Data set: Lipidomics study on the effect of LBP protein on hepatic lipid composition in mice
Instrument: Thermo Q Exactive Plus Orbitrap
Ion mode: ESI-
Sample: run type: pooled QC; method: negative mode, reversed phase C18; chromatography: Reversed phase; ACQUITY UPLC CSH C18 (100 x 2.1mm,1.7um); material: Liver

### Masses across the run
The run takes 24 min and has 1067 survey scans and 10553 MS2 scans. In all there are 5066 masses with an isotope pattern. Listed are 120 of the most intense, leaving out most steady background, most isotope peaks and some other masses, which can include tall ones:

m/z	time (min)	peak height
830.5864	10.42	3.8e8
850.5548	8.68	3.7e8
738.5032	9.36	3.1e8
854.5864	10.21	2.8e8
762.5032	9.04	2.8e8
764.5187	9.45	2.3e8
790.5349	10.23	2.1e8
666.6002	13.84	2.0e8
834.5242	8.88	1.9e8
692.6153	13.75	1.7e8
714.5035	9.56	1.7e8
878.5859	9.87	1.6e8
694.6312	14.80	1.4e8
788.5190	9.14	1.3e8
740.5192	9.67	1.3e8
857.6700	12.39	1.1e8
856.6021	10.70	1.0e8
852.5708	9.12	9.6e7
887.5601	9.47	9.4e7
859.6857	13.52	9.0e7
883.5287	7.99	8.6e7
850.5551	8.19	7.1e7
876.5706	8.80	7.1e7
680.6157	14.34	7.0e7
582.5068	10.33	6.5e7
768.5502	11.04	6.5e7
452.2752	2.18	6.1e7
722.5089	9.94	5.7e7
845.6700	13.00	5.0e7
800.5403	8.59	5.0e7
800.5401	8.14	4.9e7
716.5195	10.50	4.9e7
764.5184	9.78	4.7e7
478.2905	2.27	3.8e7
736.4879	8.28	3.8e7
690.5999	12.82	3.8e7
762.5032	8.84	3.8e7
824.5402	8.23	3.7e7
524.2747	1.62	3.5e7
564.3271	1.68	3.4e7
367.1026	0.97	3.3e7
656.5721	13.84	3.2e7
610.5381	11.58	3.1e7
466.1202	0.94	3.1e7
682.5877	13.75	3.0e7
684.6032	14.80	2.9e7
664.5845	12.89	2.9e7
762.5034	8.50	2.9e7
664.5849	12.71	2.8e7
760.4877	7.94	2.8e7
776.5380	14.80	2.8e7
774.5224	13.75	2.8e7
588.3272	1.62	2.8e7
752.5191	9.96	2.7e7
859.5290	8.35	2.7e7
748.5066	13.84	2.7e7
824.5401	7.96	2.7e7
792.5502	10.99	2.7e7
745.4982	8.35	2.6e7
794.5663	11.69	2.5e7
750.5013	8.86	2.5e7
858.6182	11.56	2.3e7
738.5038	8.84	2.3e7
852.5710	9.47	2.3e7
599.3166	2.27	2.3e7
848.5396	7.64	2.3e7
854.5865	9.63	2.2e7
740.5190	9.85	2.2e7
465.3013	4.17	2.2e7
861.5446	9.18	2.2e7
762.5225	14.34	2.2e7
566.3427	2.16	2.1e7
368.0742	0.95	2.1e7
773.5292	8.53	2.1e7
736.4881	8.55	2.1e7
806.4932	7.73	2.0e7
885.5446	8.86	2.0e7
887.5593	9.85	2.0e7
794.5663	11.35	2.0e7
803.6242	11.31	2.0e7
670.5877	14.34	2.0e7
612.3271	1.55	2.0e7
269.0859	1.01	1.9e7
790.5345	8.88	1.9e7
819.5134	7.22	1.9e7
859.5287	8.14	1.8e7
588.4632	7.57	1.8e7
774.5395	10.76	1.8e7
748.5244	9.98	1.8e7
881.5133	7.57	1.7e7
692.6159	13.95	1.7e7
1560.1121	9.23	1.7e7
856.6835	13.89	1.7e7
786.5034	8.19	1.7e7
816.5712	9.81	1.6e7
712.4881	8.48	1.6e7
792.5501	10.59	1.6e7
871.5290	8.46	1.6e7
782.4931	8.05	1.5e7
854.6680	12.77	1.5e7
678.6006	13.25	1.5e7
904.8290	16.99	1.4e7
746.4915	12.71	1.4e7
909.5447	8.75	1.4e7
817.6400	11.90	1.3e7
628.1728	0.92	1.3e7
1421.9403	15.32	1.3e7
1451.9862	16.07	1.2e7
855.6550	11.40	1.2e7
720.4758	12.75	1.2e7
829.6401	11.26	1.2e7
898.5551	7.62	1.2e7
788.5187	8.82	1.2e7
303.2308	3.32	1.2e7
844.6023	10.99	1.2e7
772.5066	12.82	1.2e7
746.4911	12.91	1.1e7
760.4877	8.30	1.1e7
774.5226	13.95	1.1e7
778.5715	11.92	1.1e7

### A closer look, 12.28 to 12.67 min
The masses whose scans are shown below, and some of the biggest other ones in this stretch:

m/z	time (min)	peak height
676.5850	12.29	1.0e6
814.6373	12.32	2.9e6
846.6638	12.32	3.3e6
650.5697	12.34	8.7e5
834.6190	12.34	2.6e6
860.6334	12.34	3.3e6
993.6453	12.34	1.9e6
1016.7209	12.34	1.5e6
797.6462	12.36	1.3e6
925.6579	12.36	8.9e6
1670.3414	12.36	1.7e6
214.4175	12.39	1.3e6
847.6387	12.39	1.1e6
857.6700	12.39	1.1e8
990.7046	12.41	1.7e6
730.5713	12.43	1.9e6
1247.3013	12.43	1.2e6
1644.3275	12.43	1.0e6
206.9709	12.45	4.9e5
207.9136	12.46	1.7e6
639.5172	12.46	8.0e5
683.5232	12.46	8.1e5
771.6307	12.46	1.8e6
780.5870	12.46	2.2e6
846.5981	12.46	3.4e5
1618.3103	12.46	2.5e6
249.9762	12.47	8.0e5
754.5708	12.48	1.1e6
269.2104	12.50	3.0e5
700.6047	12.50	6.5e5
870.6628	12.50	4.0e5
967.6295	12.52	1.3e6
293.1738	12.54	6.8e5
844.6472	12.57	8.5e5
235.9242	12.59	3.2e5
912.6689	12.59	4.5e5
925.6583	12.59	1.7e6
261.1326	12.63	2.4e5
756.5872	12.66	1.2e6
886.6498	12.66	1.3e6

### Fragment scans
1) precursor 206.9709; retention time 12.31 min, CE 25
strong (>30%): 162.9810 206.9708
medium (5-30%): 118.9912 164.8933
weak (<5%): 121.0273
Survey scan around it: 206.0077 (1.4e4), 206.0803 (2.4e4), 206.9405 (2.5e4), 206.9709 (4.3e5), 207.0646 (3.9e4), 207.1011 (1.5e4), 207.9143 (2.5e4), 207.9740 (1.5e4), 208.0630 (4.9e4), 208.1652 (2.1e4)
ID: Likely inorganic or metal-containing ion. A better scan would help confirm this. Confidence 0.78.

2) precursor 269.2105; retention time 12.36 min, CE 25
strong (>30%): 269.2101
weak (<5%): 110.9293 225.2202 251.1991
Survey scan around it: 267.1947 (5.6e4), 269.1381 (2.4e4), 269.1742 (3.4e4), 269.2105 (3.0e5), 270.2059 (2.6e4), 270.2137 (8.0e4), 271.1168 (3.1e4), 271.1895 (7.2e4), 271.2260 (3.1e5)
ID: C16H29O3-; most likely C16H30O3 as [M-H]-. No structure assigned. Confidence 0.98. Class: Fatty Acyls.
Assigned peaks: 269.2101 precursor; 251.1991 C16H27O2- (loss of H2O); 225.2202 C15H29O- (loss of CO2)
Possible structures for C16H30O3 [M-H]- (probability): 15-oxo-hexadecanoic acid, CC(=O)CCCCCCCCCCCCCC(=O)O: 11%; 16-oxohexadecanoic acid, O=CCCCCCCCCCCCCCCC(=O)O: 7%; 4-keto palmitic acid, CCCCCCCCCCCCC(=O)CCC(=O)O: 3%; none of these: 79%

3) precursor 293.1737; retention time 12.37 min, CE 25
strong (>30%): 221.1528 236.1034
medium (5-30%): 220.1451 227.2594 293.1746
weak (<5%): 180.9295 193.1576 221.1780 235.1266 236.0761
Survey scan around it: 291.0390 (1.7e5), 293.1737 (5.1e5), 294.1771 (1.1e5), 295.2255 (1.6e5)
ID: C17H25O4-; most likely C17H26O4 as [M-H]-. No structure assigned. Confidence 0.98.
Assigned peaks: 293.1746 precursor; 236.1034 C13H16O4-•; 221.1528 C14H21O2- (loss of C3H4O2); 220.1451 C14H20O2-•
Possible structures for C17H26O4 [M-H]- (probability): CC(C)(C)C1=CC(O)(CCC(=O)O)C=C(C(C)(C)C)C1=O: 37%; CCOC(=O)C1=CC(O)(C(C)(C)C)C(=O)C(C(C)(C)C)=C1: 4%; (3,5-ditert-butyl-4-hydroxyphenyl) 3-hydroxypropanoate, CC(C)(C)c1cc(OC(=O)CCO)cc(C(C)(C)C)c1O: 4%; none of these: 55%

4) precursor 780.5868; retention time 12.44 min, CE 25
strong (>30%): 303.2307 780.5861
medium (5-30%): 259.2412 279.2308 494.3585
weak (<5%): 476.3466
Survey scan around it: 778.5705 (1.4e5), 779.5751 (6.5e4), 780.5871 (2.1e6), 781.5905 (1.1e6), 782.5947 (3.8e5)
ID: C45H83NO7P-; most likely C45H84NO7P as [M-H]-. No structure assigned. Confidence 0.99. Class: Glycerophospholipids.
Assigned peaks: 780.5861 precursor; 494.3585 C25H53NO6P-; 476.3466 C25H51NO5P-; 303.2307 C20H31O2-; 279.2308 C18H31O2-; 259.2412 C19H31-

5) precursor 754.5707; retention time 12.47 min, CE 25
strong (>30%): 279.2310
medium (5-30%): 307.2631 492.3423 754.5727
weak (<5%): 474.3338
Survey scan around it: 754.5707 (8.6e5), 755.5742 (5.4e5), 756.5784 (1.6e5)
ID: Lipid PE O-38:3 (C43H82NO7P, [M-H]-); chains and positions are not fixed. Confidence 0.91.
Assigned peaks: 754.5727 precursor; 492.3423 C25H51NO6P-; 279.2310 C18H31O2-

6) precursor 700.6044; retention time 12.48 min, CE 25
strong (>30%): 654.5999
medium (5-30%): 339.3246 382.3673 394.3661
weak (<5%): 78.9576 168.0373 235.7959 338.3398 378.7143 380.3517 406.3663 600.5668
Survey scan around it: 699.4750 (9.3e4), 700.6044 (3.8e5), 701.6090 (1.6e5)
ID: The ion is C41H82NO7-. Confidence 1.00. Class: Sphingolipids.
Assigned peaks: 654.5999 C40H80NO5- (loss of CH2O2); 394.3661 C25H48NO2-; 382.3673 C24H48NO2-; 339.3246 C22H43O2-; 338.3398 C22H44NO-

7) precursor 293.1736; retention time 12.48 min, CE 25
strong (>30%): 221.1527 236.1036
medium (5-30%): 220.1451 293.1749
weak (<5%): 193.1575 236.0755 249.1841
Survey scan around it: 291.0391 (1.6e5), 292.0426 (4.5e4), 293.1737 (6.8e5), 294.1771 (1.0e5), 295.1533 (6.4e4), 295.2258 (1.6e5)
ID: C17H25O4-; most likely C17H26O4 as [M-H]-. No structure assigned. Confidence 0.98.
Assigned peaks: 293.1749 precursor; 236.1036 C13H16O4-•; 221.1527 C14H21O2- (loss of C3H4O2); 220.1451 C14H20O2-•
Possible structures for C17H26O4 [M-H]- (probability): CC(C)(C)C1=CC(O)(CCC(=O)O)C=C(C(C)(C)C)C1=O: 37%; CCOC(=O)C1=CC(O)(C(C)(C)C)C(=O)C(C(C)(C)C)=C1: 4%; (3,5-ditert-butyl-4-hydroxyphenyl) 3-hydroxypropanoate, CC(C)(C)c1cc(OC(=O)CCO)cc(C(C)(C)C)c1O: 4%; none of these: 55%

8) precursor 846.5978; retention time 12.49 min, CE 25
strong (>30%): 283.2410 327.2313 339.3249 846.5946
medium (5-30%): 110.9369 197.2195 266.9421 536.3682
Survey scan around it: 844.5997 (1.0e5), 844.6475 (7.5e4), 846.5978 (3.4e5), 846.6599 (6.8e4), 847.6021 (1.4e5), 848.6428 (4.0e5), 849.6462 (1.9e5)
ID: A weak lead: PE 44:6, C49H86NO8P, [M-H]-. Confidence 0.60.
Assigned peaks: 846.5946 precursor; 536.3682 C27H55NO7P-; 339.3249 C22H43O2-; 327.2313 C22H31O2-; 283.2410 C21H31-

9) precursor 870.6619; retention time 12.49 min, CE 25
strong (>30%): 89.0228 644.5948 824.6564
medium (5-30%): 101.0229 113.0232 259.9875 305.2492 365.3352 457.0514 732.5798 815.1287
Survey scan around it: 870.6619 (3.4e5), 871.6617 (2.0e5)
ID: The ion is C49H92NO11-. Confidence 0.96.
Assigned peaks: 824.6564 C48H90NO9- (loss of CH2O2); 644.5948 C42H78NO3-; 113.0232 C5H5O3-; 101.0229 C4H5O3-; 89.0228 C3H5O3-

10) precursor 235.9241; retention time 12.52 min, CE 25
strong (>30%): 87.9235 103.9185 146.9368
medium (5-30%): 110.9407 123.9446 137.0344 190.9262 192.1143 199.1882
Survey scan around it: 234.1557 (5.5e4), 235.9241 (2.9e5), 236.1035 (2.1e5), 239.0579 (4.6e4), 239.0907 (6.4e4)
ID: Likely inorganic or metal-containing ion. Confidence 0.80.

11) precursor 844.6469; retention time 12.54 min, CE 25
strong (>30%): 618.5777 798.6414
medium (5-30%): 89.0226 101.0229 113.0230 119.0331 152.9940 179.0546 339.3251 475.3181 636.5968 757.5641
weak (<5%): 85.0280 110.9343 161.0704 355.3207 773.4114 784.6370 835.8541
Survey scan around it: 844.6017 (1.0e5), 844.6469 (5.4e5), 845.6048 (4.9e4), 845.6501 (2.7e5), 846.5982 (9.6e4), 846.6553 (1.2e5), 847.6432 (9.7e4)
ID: The ion is C47H90NO11-. Confidence 0.99.
Assigned peaks: 798.6414 C46H88NO9- (loss of CH2O2); 618.5777 C40H76NO3-; 339.3251 C22H43O2-; 179.0546 C6H11O6-; 119.0331 C4H7O4-; 113.0230 C5H5O3-; 101.0229 C4H5O3-

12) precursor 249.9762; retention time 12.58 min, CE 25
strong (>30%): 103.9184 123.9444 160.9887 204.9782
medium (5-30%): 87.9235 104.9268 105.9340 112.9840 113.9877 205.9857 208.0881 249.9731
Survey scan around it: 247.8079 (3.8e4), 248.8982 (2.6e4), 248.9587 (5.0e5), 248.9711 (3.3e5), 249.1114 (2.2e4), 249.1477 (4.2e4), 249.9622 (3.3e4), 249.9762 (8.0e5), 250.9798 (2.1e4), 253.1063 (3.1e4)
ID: Likely inorganic or metal-containing ion. Confidence 0.80.

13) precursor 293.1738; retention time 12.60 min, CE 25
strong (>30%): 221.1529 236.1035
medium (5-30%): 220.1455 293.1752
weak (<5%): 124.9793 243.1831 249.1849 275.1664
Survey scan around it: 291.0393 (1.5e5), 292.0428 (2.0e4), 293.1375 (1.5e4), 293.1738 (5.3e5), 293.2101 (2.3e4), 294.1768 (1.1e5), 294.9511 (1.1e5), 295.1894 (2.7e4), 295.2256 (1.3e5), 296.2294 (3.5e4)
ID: C17H25O4-; most likely C17H26O4 as [M-H]-. No structure assigned. Confidence 0.99.
Assigned peaks: 293.1752 precursor; 249.1849 C16H25O2- (loss of CO2); 236.1035 C13H16O4-•; 221.1529 C14H21O2- (loss of C3H4O2); 220.1455 C14H20O2-•
Possible structures for C17H26O4 [M-H]- (probability): CC(C)(C)C1=CC(O)(CCC(=O)O)C=C(C(C)(C)C)C1=O: 37%; CCOC(=O)C1=CC(O)(C(C)(C)C)C(=O)C(C(C)(C)C)=C1: 4%; (3,5-ditert-butyl-4-hydroxyphenyl) 3-hydroxypropanoate, CC(C)(C)c1cc(OC(=O)CCO)cc(C(C)(C)C)c1O: 4%; none of these: 55%

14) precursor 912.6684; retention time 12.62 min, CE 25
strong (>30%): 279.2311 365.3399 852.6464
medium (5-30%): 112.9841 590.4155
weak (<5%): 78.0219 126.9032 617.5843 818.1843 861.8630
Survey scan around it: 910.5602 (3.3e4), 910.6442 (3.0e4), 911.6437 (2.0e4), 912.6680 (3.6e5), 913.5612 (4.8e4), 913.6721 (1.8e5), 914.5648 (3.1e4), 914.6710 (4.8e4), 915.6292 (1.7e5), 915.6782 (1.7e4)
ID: PC 18:2_24:1, C50H94NO8P, [M+HCOO]-; phosphatidylcholine by its class-specific fragments. Double-bond positions are not determined.
Assigned peaks: 590.4155 C31H61NO7P-; 365.3399 C24H45O2-; 279.2311 C18H31O2-

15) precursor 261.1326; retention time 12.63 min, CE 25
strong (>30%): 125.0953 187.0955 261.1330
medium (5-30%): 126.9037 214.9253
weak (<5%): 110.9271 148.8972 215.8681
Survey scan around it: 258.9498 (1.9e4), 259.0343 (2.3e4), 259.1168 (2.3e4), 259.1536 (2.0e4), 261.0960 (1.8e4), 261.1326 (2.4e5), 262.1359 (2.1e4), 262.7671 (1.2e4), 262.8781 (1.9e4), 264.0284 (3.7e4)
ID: Tentative composition C12H21O6-. The call may need more than this one scan. Confidence 0.64.
Assigned peaks: 261.1330 precursor; 187.0955 C9H15O4- (loss of C3H6O2); 125.0953 C8H13O-

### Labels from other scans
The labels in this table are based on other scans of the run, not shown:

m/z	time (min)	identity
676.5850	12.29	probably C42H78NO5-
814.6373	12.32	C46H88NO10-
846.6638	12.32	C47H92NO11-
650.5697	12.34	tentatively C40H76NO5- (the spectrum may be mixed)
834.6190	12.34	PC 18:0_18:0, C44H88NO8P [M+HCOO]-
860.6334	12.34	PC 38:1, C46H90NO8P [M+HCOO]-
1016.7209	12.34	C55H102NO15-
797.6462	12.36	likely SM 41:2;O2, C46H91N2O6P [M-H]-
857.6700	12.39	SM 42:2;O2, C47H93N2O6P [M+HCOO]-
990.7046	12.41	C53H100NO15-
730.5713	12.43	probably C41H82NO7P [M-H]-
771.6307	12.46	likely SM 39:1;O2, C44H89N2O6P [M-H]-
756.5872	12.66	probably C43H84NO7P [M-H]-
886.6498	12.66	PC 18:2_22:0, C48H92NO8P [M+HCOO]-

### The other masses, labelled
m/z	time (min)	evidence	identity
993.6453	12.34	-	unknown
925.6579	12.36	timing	probably [M+HCOO+HCOONa]- of the molecule that gives 857.6700 (SM 42:2;O2)
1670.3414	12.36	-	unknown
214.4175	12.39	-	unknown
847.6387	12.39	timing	probably [M+Cl]- of the molecule that gives 857.6700 (SM 42:2;O2)
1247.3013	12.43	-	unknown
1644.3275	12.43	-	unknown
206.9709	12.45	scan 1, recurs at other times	probably an inorganic or metal-containing ion (perhaps background, or a peak's tail)
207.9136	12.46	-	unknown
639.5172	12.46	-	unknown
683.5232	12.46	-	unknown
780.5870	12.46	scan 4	probably C45H84NO7P [M-H]-
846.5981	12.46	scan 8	tentatively PE 44:6, C49H86NO8P [M-H]-
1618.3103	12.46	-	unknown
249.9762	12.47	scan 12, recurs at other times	probably an inorganic or metal-containing ion (perhaps background, or a peak's tail)
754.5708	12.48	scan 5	PE O-38:3, C43H82NO7P [M-H]-
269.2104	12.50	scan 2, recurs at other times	probably C16H30O3 [M-H]- (perhaps background, or a peak's tail)
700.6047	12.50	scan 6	C41H82NO7-
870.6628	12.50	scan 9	C49H92NO11-
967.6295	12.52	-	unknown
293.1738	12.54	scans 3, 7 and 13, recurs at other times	probably C17H26O4 [M-H]- (perhaps background, or a peak's tail)
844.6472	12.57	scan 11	C47H90NO11-
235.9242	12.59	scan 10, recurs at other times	probably an inorganic or metal-containing ion (perhaps background, or a peak's tail)
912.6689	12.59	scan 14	PC 18:2_24:1, C50H94NO8P [M+HCOO]-
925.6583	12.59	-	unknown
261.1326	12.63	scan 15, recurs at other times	tentatively C12H21O6- (perhaps background, or a peak's tail)

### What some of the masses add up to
- At 12.39 min, 3 masses probably come from one molecule, SM 42:2;O2 (C47H93N2O6P): 857.6700 [M+HCOO]-, 847.6387 [M+Cl]- and 925.6579 [M+HCOO+HCOONa]-.